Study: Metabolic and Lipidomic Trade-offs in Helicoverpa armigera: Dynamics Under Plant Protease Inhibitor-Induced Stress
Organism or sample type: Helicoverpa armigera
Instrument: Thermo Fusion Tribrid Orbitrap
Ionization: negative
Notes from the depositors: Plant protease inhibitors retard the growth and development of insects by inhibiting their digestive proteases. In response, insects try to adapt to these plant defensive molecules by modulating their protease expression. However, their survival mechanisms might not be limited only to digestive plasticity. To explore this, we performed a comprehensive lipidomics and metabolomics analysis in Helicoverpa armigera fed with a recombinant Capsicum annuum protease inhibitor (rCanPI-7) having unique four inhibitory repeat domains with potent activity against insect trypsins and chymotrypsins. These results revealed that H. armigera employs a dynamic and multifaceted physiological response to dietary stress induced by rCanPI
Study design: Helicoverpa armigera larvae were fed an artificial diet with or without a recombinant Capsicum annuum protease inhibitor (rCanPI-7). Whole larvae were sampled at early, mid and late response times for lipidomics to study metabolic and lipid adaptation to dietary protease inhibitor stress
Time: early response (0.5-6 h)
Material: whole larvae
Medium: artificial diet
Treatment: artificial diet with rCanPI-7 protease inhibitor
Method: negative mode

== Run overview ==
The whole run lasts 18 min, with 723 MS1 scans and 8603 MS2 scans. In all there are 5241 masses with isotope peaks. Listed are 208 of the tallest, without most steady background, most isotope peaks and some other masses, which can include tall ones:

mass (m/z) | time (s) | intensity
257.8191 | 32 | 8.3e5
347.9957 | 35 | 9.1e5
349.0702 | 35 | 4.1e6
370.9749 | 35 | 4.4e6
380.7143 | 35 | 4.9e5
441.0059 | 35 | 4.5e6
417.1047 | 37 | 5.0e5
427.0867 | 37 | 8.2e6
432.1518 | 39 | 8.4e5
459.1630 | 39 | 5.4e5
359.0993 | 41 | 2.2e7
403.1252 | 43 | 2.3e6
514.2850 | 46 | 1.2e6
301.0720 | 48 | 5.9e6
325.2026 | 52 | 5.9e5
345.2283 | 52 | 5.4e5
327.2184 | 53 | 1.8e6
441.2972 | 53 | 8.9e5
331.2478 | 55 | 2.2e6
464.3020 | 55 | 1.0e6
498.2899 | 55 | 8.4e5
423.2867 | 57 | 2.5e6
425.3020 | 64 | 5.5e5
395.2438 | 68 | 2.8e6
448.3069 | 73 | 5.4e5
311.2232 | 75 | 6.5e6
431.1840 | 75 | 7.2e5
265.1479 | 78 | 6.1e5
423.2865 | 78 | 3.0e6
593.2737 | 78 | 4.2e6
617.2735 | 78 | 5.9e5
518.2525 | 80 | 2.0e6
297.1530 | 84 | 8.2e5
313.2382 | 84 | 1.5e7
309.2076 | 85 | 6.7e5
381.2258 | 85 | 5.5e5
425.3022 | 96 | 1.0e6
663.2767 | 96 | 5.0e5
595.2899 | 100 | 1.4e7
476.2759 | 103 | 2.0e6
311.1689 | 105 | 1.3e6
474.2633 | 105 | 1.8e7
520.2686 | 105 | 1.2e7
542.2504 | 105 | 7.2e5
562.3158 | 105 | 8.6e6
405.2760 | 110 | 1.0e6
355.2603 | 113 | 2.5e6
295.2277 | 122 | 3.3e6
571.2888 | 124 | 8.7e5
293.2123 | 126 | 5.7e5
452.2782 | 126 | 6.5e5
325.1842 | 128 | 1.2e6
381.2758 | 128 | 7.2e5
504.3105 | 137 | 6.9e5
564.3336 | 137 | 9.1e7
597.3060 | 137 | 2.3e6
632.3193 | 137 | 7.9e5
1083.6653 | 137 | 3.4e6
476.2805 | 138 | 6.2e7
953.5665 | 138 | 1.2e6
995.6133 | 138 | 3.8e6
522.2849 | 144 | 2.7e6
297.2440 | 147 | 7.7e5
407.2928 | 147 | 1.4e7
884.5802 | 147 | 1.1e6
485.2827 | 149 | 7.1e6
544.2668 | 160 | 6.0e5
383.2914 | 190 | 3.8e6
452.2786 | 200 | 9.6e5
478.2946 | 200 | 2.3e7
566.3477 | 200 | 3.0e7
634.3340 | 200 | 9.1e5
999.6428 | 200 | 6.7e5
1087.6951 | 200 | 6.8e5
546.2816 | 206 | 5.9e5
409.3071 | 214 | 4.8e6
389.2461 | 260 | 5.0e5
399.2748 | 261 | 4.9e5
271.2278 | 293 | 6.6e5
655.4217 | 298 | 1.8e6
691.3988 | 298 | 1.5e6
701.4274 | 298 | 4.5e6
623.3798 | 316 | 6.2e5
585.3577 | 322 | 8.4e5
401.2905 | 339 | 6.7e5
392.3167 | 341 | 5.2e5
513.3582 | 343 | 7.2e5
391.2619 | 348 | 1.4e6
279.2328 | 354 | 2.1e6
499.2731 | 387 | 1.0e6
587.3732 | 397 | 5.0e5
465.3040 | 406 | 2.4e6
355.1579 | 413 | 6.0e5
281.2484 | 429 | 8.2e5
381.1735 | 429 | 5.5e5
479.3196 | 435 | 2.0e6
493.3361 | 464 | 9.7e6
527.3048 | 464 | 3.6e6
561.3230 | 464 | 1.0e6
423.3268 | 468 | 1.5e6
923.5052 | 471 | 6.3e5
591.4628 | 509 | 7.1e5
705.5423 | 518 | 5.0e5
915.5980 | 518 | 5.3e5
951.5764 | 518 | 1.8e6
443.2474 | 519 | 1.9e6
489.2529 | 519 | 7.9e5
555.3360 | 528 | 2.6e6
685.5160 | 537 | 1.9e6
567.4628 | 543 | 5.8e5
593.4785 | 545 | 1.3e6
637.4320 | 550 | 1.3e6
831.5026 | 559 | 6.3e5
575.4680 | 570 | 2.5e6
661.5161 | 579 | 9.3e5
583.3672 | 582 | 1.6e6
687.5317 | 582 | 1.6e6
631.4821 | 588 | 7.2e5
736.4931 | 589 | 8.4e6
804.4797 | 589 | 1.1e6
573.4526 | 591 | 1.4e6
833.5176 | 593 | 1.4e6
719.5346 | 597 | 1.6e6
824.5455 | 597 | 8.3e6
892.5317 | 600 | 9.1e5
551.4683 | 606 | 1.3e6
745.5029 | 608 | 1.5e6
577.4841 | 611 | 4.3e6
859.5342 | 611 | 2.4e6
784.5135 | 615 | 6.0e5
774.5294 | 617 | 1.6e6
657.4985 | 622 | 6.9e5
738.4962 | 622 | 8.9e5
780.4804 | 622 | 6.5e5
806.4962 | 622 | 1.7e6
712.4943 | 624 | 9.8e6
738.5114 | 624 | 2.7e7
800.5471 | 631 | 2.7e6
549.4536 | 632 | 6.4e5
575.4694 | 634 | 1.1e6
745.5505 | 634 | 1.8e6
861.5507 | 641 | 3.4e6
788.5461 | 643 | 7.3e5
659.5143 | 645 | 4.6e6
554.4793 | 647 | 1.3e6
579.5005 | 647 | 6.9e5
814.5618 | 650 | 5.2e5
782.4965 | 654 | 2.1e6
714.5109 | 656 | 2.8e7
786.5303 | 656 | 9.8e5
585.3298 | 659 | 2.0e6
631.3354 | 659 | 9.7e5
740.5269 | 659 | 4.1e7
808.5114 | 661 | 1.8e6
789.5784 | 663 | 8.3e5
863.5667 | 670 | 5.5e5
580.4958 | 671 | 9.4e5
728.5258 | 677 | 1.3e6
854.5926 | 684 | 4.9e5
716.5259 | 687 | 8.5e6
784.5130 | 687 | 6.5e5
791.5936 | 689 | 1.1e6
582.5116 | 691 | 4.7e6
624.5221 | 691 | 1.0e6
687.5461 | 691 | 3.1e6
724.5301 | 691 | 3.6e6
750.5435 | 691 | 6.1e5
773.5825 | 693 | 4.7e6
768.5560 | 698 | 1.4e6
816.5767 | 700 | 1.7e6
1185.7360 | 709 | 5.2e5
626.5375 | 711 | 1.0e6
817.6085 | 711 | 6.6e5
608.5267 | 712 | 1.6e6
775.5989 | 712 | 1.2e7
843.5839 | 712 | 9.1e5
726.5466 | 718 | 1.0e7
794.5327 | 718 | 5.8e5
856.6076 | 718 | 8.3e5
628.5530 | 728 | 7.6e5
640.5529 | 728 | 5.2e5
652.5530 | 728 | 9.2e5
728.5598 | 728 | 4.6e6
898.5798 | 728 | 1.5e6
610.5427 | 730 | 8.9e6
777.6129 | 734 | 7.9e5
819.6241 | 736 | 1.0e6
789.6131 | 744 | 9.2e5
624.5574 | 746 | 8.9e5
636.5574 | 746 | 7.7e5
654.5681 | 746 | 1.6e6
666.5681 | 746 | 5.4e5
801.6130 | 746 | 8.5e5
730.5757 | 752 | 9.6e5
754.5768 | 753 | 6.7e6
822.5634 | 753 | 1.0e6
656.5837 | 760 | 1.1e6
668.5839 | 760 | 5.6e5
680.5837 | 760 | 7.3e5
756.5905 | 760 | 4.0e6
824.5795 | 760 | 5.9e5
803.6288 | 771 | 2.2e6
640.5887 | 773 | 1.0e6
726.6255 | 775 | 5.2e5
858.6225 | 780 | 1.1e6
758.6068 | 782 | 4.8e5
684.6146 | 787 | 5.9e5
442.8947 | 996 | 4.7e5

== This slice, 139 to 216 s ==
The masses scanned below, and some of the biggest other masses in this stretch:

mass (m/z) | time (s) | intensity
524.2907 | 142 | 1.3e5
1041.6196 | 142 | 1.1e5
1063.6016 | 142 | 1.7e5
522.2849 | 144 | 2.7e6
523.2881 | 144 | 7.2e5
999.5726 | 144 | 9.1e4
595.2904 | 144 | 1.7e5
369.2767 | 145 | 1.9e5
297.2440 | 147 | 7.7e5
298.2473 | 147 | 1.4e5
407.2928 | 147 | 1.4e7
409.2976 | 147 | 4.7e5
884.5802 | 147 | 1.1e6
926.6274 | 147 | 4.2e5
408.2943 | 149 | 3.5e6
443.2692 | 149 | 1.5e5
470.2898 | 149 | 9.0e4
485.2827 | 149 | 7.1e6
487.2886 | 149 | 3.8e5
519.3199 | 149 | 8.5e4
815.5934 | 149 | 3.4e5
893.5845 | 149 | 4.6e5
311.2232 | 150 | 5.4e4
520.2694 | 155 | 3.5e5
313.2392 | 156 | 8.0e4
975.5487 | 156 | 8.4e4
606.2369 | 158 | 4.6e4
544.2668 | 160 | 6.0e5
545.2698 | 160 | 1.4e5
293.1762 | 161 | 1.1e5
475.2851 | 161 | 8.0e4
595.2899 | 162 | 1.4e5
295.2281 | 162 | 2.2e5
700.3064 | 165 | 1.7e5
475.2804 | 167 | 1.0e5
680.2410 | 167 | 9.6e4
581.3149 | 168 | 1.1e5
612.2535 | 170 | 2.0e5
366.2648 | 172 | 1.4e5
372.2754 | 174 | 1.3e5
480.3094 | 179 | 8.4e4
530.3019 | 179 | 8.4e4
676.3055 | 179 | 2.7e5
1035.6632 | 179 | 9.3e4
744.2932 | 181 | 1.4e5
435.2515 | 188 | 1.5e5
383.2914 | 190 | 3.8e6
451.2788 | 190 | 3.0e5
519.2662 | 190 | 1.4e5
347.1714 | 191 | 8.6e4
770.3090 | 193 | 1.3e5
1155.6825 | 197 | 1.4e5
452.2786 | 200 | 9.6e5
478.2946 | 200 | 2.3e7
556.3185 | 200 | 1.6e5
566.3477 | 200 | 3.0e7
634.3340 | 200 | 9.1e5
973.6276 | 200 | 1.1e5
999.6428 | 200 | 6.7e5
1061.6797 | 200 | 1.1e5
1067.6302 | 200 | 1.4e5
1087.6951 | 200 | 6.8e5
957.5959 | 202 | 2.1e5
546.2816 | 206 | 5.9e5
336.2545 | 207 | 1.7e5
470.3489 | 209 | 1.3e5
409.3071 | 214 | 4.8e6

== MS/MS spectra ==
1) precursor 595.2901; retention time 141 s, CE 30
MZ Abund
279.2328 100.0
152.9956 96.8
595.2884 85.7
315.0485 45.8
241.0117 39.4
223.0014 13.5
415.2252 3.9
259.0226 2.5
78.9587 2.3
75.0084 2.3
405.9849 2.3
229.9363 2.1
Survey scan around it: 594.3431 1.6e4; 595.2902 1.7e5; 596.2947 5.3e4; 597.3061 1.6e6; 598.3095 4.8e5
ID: [M-H]- of LPI 18:2, C27H49O12P (rule-based lipid annotation). The chain is known only by its carbons and double bonds.
Fragment ions: 152.9956: C3H6O5P- | 223.0014: C6H8O7P- | 241.0117: C6H10O8P- | 279.2328: C18H31O2- | 315.0485: C9H16O10P- | 595.2884: C27H48O12P- (precursor)

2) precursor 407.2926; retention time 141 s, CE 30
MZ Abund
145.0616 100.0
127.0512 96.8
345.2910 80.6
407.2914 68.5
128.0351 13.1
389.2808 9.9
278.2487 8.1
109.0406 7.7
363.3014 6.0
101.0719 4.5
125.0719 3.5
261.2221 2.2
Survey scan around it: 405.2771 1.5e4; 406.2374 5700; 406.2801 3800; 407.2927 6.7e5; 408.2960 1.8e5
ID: The ion is C23H39N2O4-. Confidence 1.00. Class: Carboxylic acids and derivatives.
Fragment ions: 101.0719: C4H9N2O- | 109.0406: C5H5N2O- | 127.0512: C5H7N2O2- | 128.0351: C5H6NO3- | 145.0616: C5H9N2O3- | 278.2487: C18H32NO- (C5H7NO3 lost) | 345.2910: C22H37N2O- (CH2O3 lost) | 363.3014: C22H39N2O2- (CO2 lost) | 389.2808: C23H37N2O3- (H2O lost) | 407.2914: C23H39N2O4- (precursor)

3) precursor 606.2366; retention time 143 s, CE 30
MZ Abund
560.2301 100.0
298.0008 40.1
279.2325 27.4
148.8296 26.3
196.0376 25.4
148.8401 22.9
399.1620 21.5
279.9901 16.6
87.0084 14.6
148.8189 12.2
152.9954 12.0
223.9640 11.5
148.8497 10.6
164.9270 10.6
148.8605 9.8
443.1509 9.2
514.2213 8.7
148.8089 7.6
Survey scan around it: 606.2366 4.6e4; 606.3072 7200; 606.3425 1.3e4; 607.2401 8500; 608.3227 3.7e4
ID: Precursor loses CH2O2 to 560.2301. Formula: undetermined. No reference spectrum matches.

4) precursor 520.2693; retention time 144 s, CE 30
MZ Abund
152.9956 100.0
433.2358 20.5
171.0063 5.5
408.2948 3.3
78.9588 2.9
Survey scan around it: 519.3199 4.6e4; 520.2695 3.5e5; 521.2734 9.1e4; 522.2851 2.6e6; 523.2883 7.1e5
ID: The ion is C24H43NO9P-. Confidence 1.00. Class: Glycerophospholipids.
Fragment ions: 152.9956: C3H6O5P- | 171.0063: C3H8O6P- | 433.2358: C21H38O7P- (C3H5NO2 lost)

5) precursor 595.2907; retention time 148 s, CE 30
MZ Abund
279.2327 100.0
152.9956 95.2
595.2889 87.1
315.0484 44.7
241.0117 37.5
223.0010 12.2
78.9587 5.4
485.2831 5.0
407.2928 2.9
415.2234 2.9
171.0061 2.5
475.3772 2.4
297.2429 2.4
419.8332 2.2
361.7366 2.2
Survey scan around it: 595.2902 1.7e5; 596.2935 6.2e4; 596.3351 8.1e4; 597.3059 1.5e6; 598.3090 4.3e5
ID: LPI 18:2, C27H49O12P, [M-H]-; lysophosphatidylinositol by its class-specific fragments. Double-bond position and branching are not determined.
Fragment ions: 78.9587: O3P- | 152.9956: C3H6O5P- | 223.0010: C6H8O7P- | 241.0117: C6H10O8P- | 279.2327: C18H31O2- | 315.0484: C9H16O10P- | 595.2889: C27H48O12P- (precursor)

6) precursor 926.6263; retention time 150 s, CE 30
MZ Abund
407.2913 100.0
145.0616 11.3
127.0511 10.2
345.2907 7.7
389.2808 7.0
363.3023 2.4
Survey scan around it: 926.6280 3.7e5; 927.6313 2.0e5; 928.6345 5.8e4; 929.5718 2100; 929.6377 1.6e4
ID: Formula: undetermined. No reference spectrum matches.

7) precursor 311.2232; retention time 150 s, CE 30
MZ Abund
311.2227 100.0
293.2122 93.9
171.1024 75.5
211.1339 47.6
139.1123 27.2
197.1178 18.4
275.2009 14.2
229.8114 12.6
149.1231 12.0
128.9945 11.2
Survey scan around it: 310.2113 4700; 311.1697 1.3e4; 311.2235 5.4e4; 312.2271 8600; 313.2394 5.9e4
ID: The ion is C18H31O4-. May be an in-source fragment. Confidence 1.00.
Fragment ions: 139.1123: C9H15O- (C9H16O3 lost) | 171.1024: C9H15O3- (C9H16O lost) | 197.1178: C11H17O3- (C7H14O lost) | 211.1339: C12H19O3- (C6H12O lost) | 275.2009: C18H27O2- (2 H2O lost) | 293.2122: C18H29O3- (H2O lost) | 311.2227: C18H31O4- (precursor)

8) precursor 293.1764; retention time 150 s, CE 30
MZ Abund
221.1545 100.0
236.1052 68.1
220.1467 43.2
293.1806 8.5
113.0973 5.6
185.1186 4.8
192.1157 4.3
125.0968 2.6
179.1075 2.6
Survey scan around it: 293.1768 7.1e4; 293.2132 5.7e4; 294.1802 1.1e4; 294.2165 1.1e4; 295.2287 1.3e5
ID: Precursor ion composition C17H25O4-; no structure assigned.
Fragment ions: 113.0973: C7H13O- (C10H12O3 lost) | 185.1186: C10H17O3- (C7H8O lost) | 220.1467: C14H20O2-• | 221.1545: C14H21O2- (C3H4O2 lost) | 236.1052: C13H16O4-•

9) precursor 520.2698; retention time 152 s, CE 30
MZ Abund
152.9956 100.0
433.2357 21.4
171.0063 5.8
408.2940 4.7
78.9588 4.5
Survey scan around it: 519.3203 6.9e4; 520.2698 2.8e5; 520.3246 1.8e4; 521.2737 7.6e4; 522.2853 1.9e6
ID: [M-H]- of LPS 18:2, C24H44NO9P; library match, given at the level the spectrum supports. Compound class: lysophosphatidylserine.
Fragment ions: 78.9588: O3P- | 152.9956: C3H6O5P- | 171.0063: C3H8O6P- | 433.2357: C21H38O7P- (C3H5NO2 lost)

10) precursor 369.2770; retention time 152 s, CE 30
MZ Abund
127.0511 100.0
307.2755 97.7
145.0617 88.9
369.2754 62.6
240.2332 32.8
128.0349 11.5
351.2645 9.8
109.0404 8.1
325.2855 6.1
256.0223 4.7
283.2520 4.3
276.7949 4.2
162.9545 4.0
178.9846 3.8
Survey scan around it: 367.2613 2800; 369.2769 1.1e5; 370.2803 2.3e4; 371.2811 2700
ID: Likely formula C20H38N2O4 ([M-H]-, ion C20H37N2O4-). Confidence 0.99. Class: Carboxylic acids and derivatives.
Fragment ions: 109.0404: C5H5N2O- | 127.0511: C5H7N2O2- | 128.0349: C5H6NO3- | 145.0617: C5H9N2O3- | 240.2332: C15H30NO- (C5H7NO3 lost) | 307.2755: C19H35N2O- (CH2O3 lost) | 325.2855: C19H37N2O2- (CO2 lost) | 351.2645: C20H35N2O3- (H2O lost) | 369.2754: C20H37N2O4- (precursor)
Candidates for C20H38N2O4 [M-H]-, with the chance of each: 0.17 5-amino-5-oxo-2-(pentadecanoylamino)pentanoic acid, CCCCCCCCCCCCCCC(=O)NC(CCC(N)=O)C(=O)O (in silico) | 0.83 other

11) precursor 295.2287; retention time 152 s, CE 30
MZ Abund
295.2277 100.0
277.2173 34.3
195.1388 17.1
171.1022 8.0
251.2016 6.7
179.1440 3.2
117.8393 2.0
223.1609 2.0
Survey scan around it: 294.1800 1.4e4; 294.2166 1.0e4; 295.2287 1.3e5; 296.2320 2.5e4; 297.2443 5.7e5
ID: The ion is C18H31O3-. Confidence 1.00. Class: Fatty Acyls.
Fragment ions: 171.1022: C9H15O3- (C9H16 lost) | 179.1440: C12H19O- (C6H12O2 lost) | 195.1388: C12H19O2- (C6H12O lost) | 251.2016: C16H27O2- (C2H4O lost) | 277.2173: C18H29O2- (H2O lost) | 295.2277: C18H31O3- (precursor)

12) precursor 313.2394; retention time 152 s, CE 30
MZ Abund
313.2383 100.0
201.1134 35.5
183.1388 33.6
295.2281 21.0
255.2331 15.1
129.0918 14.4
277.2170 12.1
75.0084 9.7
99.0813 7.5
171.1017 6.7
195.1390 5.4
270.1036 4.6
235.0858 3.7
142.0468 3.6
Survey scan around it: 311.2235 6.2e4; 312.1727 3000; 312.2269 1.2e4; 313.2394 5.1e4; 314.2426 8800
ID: The ion is C18H33O4-. Confidence 1.00. Class: Fatty Acyls.
Fragment ions: 75.0084: C2H3O3- | 99.0813: C6H11O- | 129.0918: C7H13O2- (C11H20O2 lost) | 171.1017: C9H15O3- (C9H18O lost) | 183.1388: C11H19O2- (C7H14O2 lost) | 195.1390: C12H19O2- (C6H14O2 lost) | 201.1134: C10H17O4- (C8H16 lost) | 255.2331: C16H31O2- (C2H2O2 lost) | 277.2170: C18H29O2- (2 H2O lost) | 295.2281: C18H31O3- (H2O lost) | 313.2383: C18H33O4- (precursor)

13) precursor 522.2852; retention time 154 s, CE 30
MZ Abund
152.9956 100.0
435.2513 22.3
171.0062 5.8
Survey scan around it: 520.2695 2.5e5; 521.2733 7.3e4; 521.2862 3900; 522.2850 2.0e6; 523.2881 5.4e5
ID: The ion is C24H45NO9P-. Confidence 1.00.
Fragment ions: 152.9956: C3H6O5P- | 171.0062: C3H8O6P- | 435.2513: C21H40O7P- (C3H5NO2 lost)

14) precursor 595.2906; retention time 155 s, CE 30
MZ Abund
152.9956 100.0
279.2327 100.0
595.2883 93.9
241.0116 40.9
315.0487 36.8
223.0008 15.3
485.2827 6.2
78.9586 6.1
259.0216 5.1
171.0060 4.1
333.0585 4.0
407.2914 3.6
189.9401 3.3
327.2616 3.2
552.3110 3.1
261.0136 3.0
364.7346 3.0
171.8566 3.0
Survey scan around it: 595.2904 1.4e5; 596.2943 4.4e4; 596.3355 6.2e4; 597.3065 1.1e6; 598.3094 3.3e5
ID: lysophosphatidylinositol; LPI 18:2; C27H49O12P; [M-H]-.
Fragment ions: 78.9586: O3P- | 152.9956: C3H6O5P- | 171.0060: C3H8O6P- | 223.0008: C6H8O7P- | 241.0116: C6H10O8P- | 259.0216: C6H12O9P- | 279.2327: C18H31O2- | 315.0487: C9H16O10P- | 595.2883: C27H48O12P- (precursor)

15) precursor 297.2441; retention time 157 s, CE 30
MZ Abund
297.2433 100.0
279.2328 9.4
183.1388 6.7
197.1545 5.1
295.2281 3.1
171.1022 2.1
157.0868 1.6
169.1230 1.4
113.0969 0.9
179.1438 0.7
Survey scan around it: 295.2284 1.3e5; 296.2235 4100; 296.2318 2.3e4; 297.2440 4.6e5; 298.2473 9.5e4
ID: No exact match. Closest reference: FA 18:2;O ([M-H]- 295.2279), shifted by +2.0157 (+H2). Formula C18H34O3, [M-H]-. Likely change: two more hydrogens (a reduced form). The scaffold is a hypothesis.
Fragment ions: 113.0969: C7H13O- (C11H20O2 lost) | 169.1230: C10H17O2- (C8H16O lost) | 171.1022: C9H15O3- (C9H18 lost) | 179.1438: C12H19O- (C6H14O2 lost) | 183.1388: C11H19O2- (C7H14O lost) | 197.1545: C12H21O2- (C6H12O lost) | 279.2328: C18H31O2- (H2O lost) | 297.2433: C18H33O3- (precursor)

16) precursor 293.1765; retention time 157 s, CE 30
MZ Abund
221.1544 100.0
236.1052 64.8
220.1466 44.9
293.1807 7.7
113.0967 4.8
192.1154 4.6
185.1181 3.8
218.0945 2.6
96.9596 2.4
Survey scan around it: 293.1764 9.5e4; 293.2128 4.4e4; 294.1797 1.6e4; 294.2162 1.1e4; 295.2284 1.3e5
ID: Formula only (level 4): C15H22O2, [M+CH3COO]-.
Fragment ions: 113.0967: C7H13O- (C10H12O3 lost) | 220.1466: C14H20O2-• | 221.1544: C14H21O2- (C3H4O2 lost) | 236.1052: C13H16O4-•

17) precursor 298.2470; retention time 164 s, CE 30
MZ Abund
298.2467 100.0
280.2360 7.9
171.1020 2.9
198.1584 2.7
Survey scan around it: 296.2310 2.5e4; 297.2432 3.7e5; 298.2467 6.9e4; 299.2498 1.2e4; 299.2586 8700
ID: The ion is C18H33O3-. What was isolated is the M+1 isotope of that ion.

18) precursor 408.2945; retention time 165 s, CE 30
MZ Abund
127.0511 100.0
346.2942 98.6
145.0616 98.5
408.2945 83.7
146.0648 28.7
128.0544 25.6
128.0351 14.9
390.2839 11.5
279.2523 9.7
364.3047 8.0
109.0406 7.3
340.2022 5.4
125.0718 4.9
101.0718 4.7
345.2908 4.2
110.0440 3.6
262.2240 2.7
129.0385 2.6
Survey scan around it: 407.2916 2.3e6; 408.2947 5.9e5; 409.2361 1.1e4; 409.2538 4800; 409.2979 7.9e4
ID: Probably FA 18:2 amide of glutamine, C23H40N2O4, as [M-H]-. What was isolated is the M+1 isotope of that ion. Confidence 0.83.

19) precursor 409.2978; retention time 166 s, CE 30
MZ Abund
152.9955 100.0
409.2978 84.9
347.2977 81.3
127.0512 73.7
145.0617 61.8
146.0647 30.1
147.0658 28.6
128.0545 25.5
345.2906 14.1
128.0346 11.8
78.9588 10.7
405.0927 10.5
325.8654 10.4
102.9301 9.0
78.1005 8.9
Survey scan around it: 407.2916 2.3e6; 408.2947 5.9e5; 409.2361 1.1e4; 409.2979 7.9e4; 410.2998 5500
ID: Tentative composition C23H39N2O4-. What was isolated is the M+2 isotope of that ion.

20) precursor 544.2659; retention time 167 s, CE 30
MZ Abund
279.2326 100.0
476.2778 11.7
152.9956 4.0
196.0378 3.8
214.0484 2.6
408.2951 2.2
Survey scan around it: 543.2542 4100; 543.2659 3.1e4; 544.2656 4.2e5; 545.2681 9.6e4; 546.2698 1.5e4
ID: Probably LPE 18:2, C23H44NO7P, as [M-H+HCOONa]-. This ion alone may not settle the call. Confidence 0.88.
Fragment ions: 279.2326: C18H31O2-

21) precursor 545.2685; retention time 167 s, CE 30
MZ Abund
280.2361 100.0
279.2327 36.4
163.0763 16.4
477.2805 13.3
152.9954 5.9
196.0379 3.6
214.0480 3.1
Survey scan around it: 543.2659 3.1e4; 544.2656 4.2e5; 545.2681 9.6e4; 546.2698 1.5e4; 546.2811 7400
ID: Formula: undetermined. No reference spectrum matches.

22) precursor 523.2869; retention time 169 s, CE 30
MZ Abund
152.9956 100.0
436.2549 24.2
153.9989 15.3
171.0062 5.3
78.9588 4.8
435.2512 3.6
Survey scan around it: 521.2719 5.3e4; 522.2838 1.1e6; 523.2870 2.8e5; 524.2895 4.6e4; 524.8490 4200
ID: The ion is C24H45NO9P-. Confidence 0.98. Class: Glycerophospholipids. What was isolated is the M+1 isotope of that ion.

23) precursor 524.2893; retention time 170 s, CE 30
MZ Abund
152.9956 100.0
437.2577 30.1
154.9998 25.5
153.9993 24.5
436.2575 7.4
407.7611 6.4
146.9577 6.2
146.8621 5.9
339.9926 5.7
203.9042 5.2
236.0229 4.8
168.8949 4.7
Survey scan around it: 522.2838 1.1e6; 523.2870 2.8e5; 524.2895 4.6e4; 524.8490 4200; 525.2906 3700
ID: Tentative composition C24H45NO9P-. Confidence 0.89. Class: Glycerophospholipids. What was isolated is the M+2 isotope of that ion.

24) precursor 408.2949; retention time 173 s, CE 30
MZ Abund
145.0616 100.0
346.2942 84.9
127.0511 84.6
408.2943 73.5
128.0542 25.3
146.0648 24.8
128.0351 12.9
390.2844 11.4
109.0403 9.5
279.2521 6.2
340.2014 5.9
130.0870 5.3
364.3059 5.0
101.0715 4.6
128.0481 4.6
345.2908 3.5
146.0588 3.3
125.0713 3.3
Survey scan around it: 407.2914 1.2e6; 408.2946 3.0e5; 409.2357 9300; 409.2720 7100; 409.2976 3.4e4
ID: Probably FA 18:2 amide of glutamine, C23H40N2O4, as [M-H]-. What was isolated is the M+1 isotope of that ion. Confidence 0.85.

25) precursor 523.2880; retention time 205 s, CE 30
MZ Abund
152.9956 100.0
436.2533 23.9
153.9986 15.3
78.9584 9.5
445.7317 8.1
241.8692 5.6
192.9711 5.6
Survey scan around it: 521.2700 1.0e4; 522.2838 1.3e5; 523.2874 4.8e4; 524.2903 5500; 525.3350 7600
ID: The ion is C24H45NO9P-. Confidence 0.98. Class: Glycerophospholipids. What was isolated is the M+1 isotope of that ion.

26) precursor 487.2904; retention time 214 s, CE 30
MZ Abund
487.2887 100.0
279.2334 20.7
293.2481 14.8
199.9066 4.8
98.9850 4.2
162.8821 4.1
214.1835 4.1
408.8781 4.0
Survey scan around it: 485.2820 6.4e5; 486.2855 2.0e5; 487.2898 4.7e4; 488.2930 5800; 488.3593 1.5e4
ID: Tentative composition C25H43O9-. Confidence 0.63.
Fragment ions: 279.2334: C18H31O2- | 293.2481: C19H33O2- (C6H10O7 lost) | 487.2887: C25H43O9- (precursor)

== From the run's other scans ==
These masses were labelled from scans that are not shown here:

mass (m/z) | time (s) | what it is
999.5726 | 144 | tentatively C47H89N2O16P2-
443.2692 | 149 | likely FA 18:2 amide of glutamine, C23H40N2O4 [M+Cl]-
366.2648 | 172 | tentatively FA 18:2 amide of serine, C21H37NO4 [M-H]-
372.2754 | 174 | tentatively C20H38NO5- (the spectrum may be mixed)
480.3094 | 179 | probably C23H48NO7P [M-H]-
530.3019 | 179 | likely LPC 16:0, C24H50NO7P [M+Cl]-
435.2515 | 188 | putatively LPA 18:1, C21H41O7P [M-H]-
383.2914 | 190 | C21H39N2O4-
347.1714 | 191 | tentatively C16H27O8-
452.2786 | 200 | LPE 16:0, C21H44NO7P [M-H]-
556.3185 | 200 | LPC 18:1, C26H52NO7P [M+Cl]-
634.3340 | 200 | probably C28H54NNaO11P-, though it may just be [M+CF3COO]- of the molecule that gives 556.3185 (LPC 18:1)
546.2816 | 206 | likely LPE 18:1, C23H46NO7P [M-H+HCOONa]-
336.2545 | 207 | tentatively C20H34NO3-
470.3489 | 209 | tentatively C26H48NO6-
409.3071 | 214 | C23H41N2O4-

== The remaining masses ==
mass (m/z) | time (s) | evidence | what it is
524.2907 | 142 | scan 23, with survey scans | probably an isotope peak of 522.2849
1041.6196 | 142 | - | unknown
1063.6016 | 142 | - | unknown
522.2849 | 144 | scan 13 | C24H45NO9P-
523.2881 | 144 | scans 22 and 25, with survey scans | probably an isotope peak of 522.2849
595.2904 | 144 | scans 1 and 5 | LPI 18:2, C27H49O12P [M-H]-
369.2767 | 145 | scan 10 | probably C20H38N2O4 [M-H]-
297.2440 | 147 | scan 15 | probably C18H34O3 [M-H]-
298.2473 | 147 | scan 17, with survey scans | probably an isotope peak of 297.2440
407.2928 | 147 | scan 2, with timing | probably [M-H]- of the molecule that gives 443.2692 (likely FA 18:2 amide of glutamine)
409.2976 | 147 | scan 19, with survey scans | probably an isotope peak of 407.2928
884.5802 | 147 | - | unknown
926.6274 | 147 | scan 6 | unknown
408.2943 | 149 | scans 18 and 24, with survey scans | probably an isotope peak of 407.2928
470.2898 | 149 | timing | probably [M+NO3]- of the molecule that gives 443.2692 (likely FA 18:2 amide of glutamine)
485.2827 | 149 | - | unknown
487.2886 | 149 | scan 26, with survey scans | probably an isotope peak of 485.2827, and not the ion that its scan alone suggests
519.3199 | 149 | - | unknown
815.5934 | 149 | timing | probably [2M-H]- of the molecule that gives 443.2692 (likely FA 18:2 amide of glutamine)
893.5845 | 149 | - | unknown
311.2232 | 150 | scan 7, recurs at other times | C18H31O4- (perhaps background, or a peak's tail)
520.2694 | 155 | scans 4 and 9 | putatively LPS 18:2, C24H44NO9P [M-H]-
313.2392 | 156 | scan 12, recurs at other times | C18H33O4- (perhaps background, or a peak's tail)
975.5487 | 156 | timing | probably [2M+Na-2H]- of the molecule that gives 544.2668 (likely LPE 18:2)
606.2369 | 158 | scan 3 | unknown
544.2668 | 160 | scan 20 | likely LPE 18:2, C23H44NO7P [M-H+HCOONa]-
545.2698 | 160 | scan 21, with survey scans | probably an isotope peak of 544.2668
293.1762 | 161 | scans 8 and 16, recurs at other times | probably C15H22O2 [M+CH3COO]- (perhaps background, or a peak's tail)
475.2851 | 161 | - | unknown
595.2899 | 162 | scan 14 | LPI 18:2, C27H49O12P [M-H]-
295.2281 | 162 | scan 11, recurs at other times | C18H31O3- (perhaps background, or a peak's tail)
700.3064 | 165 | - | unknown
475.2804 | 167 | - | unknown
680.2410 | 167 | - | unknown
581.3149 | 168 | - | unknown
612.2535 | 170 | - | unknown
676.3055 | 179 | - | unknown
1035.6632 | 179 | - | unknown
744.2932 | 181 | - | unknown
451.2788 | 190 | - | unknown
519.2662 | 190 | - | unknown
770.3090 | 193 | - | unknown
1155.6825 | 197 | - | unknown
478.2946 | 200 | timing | probably [M-H]- of the molecule that gives 546.2816 (likely LPE 18:1)
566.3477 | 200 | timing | probably [M+HCOO]- of the molecule that gives 556.3185 (LPC 18:1)
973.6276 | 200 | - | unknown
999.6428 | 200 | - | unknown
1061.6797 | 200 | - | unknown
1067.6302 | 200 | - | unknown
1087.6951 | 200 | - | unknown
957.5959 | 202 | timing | probably [2M-H]- of the molecule that gives 546.2816 (likely LPE 18:1)

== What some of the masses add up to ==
- At 149 s, 4 masses probably come from one molecule, likely FA 18:2 amide of glutamine (C23H40N2O4): 443.2692 [M+Cl]-, 407.2928 [M-H]-, 470.2898 [M+NO3]- and 815.5934 [2M-H]-.
- At 160 s, 2 masses probably come from one molecule, likely LPE 18:2 (C23H44NO7P): 544.2668 [M-H+HCOONa]- and 975.5487 [2M+Na-2H]-.
- At 200 s, 2 masses probably come from one molecule, LPC 18:1 (C26H52NO7P): 556.3185 [M+Cl]- and 566.3477 [M+HCOO]-.
- At 206 s, 3 masses probably come from one molecule, likely LPE 18:1 (C23H46NO7P): 546.2816 [M-H+HCOONa]-, 478.2946 [M-H]- and 957.5959 [2M-H]-.